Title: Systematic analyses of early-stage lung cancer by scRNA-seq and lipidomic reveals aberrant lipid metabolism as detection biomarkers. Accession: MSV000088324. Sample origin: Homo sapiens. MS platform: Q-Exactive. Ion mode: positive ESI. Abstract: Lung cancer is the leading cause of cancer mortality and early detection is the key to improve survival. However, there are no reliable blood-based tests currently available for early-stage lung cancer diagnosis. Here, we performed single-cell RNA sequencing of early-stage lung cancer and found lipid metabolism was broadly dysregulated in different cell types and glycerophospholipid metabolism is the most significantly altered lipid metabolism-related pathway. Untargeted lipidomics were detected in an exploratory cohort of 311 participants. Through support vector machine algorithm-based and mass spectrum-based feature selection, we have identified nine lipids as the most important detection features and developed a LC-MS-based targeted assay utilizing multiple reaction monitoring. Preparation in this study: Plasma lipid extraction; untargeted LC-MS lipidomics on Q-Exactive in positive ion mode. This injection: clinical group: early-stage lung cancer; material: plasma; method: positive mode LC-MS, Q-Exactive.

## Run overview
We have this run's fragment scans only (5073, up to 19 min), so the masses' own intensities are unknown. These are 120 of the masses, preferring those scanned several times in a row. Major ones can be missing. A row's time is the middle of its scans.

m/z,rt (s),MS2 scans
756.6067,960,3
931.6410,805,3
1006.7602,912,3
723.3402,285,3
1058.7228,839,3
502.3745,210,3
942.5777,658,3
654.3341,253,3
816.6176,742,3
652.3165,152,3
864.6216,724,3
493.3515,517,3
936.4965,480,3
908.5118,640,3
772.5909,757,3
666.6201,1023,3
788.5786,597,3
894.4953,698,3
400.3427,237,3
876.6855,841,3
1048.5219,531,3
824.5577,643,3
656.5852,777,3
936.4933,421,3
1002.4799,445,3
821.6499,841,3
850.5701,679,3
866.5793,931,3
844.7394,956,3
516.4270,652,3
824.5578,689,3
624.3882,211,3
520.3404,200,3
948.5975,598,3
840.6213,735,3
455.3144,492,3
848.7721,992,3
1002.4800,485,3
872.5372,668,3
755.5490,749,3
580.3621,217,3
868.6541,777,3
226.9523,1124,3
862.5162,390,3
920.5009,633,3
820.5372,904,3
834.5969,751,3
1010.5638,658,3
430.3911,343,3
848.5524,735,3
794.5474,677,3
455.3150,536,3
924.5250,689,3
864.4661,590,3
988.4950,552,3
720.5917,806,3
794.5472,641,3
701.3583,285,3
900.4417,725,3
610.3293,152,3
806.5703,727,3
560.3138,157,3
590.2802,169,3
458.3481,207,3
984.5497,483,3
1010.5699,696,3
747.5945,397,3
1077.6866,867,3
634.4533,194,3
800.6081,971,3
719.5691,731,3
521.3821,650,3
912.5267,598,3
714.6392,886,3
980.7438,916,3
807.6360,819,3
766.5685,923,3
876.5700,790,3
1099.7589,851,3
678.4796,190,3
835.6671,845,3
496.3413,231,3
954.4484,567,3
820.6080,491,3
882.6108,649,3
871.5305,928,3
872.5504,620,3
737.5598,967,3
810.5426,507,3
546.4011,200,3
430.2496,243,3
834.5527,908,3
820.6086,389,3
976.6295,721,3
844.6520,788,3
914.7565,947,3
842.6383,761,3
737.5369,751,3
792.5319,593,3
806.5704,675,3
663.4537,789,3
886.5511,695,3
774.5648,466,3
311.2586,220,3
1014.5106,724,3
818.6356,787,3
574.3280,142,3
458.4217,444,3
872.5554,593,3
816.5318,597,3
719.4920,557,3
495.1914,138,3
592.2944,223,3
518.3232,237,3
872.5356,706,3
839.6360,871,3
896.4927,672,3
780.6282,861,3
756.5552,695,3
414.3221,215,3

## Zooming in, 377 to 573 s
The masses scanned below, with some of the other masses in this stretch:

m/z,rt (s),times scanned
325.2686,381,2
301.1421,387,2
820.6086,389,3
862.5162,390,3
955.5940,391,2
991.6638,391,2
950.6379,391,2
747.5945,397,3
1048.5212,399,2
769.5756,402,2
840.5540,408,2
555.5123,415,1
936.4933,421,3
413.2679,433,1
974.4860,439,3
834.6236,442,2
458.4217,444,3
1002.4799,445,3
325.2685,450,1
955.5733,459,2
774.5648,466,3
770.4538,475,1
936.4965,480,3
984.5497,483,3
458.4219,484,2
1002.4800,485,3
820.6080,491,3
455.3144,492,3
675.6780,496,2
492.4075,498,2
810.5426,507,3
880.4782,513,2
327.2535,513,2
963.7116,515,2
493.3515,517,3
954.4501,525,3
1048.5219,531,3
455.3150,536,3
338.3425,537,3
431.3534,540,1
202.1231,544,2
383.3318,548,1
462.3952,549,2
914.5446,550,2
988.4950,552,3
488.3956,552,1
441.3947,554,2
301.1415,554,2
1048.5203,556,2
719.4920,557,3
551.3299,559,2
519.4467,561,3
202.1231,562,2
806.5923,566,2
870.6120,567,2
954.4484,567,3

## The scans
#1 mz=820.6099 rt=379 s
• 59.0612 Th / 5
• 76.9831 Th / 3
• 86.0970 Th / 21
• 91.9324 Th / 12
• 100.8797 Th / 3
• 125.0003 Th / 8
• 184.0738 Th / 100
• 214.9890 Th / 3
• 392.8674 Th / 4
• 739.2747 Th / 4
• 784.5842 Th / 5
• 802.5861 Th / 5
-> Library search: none. No formula scored well. Low-mass fragments fit 86.0970 C5H12N+, 59.0612 C2H7N2+.

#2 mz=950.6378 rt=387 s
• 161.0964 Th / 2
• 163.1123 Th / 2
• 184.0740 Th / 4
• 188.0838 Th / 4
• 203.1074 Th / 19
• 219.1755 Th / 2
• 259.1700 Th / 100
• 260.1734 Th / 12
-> Tentative composition C56H88NO11+. (p = 0.51)

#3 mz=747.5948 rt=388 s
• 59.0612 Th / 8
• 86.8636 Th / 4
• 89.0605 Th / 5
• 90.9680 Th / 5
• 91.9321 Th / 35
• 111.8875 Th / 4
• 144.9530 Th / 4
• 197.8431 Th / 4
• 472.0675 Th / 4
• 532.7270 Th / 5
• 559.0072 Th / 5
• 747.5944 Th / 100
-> Tentative composition C42H84O8P+. A better scan would help confirm this.

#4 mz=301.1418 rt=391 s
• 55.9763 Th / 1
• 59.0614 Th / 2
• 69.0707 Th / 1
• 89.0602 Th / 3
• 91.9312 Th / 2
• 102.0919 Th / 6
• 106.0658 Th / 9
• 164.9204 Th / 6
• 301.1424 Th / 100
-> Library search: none. No formula scored well. Low-mass fragments fit 106.0658 C7H8N+, 89.0602 C4H9O2+, 69.0707 C5H9+, 59.0614 C2H7N2+.

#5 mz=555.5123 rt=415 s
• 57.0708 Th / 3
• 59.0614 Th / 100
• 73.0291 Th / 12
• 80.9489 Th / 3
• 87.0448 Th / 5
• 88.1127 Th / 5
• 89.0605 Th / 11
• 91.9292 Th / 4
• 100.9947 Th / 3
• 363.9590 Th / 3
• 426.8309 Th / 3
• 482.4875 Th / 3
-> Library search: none. Ranked ion formulas (unconfirmed): C33H67N2O4+, score 0.75. If right, neutral C33H66N2O4, [M+H]+. Low-mass fragments fit 89.0605 C4H9O2+, 87.0448 C4H7O2+, 73.0291 C3H5O2+, 59.0614 C2H7N2+.

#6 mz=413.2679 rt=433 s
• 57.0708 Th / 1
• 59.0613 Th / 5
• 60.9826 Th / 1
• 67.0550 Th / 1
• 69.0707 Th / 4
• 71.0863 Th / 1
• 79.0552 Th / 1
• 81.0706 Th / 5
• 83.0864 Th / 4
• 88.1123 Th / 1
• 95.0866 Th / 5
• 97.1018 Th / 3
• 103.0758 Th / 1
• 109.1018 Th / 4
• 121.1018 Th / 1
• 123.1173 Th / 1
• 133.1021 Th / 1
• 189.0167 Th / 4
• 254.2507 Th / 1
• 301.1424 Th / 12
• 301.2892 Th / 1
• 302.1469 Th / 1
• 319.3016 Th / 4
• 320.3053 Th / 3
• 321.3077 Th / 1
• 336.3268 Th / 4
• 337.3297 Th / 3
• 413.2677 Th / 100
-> [M+Na]+ of C24H38O4; a weak lead is Diisooctyl phthalate, CC(C)CCCCCOC(=O)c1ccccc1C(=O)OCCCCCC(C)C or something close to it. (p = 0.52) Class: Benzene and substituted derivatives. A better scan would help confirm this.

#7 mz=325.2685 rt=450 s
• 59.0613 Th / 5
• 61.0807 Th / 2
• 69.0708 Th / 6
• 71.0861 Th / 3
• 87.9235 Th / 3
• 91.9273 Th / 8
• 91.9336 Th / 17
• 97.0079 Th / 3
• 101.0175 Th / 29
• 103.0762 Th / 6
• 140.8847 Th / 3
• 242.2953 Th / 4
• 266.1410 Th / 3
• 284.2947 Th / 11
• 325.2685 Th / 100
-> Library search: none. No formula scored well. Low-mass fragments fit 71.0861 C5H11+, 69.0708 C5H9+, 59.0613 C2H7N2+.

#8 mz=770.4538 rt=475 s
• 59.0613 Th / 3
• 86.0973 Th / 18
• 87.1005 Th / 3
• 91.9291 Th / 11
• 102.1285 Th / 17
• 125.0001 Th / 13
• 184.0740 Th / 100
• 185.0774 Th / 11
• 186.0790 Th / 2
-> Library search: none. No formula scored well. Low-mass fragments fit 102.1285 C6H16N+, 86.0973 C5H12N+.

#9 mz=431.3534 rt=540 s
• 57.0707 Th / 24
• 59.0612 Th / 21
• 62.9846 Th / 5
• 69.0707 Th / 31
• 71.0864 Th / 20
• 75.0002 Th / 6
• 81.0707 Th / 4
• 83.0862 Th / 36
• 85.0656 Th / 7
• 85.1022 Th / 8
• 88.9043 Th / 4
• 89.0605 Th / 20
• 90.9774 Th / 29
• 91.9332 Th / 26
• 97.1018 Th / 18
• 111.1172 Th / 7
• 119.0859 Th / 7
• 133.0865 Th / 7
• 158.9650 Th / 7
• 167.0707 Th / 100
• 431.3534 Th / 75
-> Fragment formulas: 167.0707 C9H11O3+, 83.0862 C6H11+, 69.0707 C5H9+, 57.0707 C4H9+. Tentative composition C28H47O3+. (p = 0.54)

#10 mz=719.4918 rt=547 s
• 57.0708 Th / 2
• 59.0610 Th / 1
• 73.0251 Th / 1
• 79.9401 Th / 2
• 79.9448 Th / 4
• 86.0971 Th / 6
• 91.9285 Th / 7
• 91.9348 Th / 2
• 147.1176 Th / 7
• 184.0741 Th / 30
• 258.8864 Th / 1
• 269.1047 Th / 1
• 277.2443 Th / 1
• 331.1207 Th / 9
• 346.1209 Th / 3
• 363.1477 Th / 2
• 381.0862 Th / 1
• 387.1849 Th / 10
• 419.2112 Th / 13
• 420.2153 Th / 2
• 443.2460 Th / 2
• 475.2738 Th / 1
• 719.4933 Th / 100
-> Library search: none. No formula scored well. Low-mass fragments fit 147.1176 C11H15+, 86.0971 C5H12N+, 57.0708 C4H9+.

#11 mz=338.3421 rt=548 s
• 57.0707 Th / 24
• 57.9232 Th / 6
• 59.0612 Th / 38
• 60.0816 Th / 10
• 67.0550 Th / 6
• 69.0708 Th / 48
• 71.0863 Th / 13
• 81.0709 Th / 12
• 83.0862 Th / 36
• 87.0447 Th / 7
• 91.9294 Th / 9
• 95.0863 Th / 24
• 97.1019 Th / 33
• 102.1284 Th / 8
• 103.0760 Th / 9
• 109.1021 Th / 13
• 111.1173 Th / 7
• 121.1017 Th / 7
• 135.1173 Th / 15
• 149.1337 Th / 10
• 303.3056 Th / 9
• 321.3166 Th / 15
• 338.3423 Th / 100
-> C22H44NO+; most likely C22H43NO as [M+H]+. No structure assigned. (p = 0.80)

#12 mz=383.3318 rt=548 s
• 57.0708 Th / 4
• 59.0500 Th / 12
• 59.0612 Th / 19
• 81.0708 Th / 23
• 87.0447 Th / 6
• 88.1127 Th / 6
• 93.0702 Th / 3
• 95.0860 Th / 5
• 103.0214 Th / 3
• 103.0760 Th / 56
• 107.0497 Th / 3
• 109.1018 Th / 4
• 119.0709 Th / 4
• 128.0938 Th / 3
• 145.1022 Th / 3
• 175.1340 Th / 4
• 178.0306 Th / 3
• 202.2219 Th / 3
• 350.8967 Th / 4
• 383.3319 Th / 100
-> The ion is C27H43O+. A better scan would help confirm this.

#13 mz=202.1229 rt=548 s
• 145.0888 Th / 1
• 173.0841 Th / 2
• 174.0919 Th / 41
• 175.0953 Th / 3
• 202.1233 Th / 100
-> Tentatively 6-ethoxy-2,4-dimethylquinoline, CCOc1ccc2nc(C)cc(C)c2c1 (C13H15NO, [M+H]+). (p = 0.67). Class: Quinolines and derivatives.
Ranked candidates for C13H15NO [M+H]+:
67% 6-ethoxy-2,4-dimethylquinoline, CCOc1ccc2nc(C)cc(C)c2c1
33% other

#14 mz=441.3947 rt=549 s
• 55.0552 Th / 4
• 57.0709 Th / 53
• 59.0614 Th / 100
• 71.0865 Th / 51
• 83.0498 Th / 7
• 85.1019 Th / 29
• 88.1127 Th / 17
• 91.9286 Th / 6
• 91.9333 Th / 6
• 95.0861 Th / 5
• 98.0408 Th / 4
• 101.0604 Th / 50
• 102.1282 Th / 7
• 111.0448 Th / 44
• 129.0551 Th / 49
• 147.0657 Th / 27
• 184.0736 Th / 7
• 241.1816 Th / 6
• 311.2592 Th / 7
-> C27H53O4+; most likely C27H52O4 as [M+H]+. No structure assigned. (p = 0.90). Class: Fatty Acyls.
Ranked candidates for C27H52O4 [M+H]+:
14% CCCCCCCCCCCCCOC(=O)CCCCC(=O)OCCCCCCCC (in silico)
86% other

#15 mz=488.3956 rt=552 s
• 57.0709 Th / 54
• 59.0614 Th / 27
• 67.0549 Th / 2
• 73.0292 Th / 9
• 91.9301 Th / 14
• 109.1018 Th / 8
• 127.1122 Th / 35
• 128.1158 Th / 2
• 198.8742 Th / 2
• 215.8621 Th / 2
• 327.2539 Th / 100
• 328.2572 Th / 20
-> Tentative composition C27H54NO6+.

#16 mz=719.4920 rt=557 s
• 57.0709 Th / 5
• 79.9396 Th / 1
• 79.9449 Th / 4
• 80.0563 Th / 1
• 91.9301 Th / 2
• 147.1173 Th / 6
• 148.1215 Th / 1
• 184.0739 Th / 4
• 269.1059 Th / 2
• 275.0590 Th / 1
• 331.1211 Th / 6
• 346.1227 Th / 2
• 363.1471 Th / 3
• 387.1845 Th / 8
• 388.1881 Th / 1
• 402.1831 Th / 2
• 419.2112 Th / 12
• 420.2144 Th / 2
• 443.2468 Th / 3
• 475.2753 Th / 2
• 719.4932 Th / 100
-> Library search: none. No formula scored well. Low-mass fragments fit 147.1173 C11H15+, 57.0709 C4H9+.

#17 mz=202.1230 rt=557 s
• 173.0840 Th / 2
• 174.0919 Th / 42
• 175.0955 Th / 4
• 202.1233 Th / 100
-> Tentatively 6-ethoxy-2,4-dimethylquinoline, CCOc1ccc2nc(C)cc(C)c2c1 (C13H15NO, [M+H]+). (p = 0.67). Class: Quinolines and derivatives.
Ranked candidates for C13H15NO [M+H]+:
67% 6-ethoxy-2,4-dimethylquinoline, CCOc1ccc2nc(C)cc(C)c2c1
33% other

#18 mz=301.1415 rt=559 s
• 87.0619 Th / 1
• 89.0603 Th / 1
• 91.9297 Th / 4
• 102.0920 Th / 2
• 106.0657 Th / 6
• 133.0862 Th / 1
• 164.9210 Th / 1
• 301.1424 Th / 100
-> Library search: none. No formula scored well. Low-mass fragments fit 106.0657 C7H8N+, 89.0603 C4H9O2+.

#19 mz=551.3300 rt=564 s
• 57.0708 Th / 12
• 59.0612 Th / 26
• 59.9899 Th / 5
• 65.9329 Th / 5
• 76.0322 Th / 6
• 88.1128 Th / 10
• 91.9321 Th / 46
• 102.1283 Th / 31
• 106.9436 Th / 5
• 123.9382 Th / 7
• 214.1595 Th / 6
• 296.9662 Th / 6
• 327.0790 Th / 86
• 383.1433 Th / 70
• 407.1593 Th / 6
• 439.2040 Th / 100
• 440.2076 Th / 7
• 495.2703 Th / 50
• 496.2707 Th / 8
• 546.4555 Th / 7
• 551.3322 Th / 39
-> Tentative composition C34H48O4P+. This ion alone may not settle the call. (p = 0.53)

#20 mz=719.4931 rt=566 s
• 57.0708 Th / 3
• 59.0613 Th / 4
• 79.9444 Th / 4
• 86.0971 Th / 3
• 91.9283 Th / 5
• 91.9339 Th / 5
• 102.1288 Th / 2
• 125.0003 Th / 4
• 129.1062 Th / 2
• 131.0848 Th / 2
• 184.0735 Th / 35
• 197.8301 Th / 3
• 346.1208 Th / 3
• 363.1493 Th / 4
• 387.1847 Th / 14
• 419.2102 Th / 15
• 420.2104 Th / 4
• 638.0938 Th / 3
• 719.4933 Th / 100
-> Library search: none. No formula scored well. Low-mass fragments fit 102.1288 C6H16N+, 86.0971 C5H12N+, 59.0613 C2H7N2+, 57.0708 C4H9+.

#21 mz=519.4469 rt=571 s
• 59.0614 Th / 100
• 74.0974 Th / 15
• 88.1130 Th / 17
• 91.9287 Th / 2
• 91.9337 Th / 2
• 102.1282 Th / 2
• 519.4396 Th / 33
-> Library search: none. No formula scored well. Low-mass fragments fit 88.1130 C5H14N+, 74.0974 C4H12N+, 59.0614 C2H7N2+.

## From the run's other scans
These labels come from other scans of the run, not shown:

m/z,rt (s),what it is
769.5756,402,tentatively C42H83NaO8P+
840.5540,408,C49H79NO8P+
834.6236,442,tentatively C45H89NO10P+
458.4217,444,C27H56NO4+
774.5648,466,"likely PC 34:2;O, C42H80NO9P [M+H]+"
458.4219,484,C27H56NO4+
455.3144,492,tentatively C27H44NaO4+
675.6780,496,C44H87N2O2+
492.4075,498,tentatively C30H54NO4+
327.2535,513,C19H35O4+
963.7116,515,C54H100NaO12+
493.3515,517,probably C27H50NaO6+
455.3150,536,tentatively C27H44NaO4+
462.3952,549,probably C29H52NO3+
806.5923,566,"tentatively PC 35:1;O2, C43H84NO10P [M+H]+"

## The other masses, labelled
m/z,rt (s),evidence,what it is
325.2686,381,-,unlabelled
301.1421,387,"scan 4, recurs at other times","unlabelled (perhaps background, or a peak's tail)"
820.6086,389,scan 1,unlabelled
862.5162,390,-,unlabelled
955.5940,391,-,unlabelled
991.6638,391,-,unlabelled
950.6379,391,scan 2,tentatively C56H88NO11+
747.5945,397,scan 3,tentatively C42H84O8P+
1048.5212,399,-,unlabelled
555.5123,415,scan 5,unlabelled
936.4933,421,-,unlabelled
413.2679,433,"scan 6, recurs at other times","tentatively Diisooctyl phthalate or an isomer, C24H38O4 [M+Na]+, usually a lab contaminant (perhaps background, or a peak's tail)"
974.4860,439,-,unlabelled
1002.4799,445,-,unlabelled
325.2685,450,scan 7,unlabelled
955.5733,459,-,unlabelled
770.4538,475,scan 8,unlabelled
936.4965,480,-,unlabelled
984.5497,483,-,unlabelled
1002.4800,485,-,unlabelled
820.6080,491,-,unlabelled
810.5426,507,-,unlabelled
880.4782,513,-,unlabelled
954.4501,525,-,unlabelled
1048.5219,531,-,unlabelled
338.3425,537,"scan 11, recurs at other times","probably C22H43NO [M+H]+ (perhaps background, or a peak's tail)"
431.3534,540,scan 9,tentatively C28H47O3+
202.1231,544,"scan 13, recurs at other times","tentatively 6-ethoxy-2,4-dimethylquinoline, C13H15NO [M+H]+ (perhaps background, or a peak's tail)"
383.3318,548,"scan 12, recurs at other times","probably C27H43O+ (perhaps background, or a peak's tail)"
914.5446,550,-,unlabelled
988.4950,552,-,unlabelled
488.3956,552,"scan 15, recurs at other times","tentatively C27H54NO6+ (perhaps background, or a peak's tail)"
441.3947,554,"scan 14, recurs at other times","probably C27H52O4 [M+H]+ (perhaps background, or a peak's tail)"
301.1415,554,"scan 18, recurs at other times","unlabelled (perhaps background, or a peak's tail)"
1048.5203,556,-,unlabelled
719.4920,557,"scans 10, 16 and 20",unlabelled
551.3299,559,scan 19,tentatively C34H48O4P+
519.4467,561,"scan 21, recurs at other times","unlabelled (perhaps background, or a peak's tail)"
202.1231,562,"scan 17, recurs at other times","tentatively 6-ethoxy-2,4-dimethylquinoline, C13H15NO [M+H]+ (perhaps background, or a peak's tail)"
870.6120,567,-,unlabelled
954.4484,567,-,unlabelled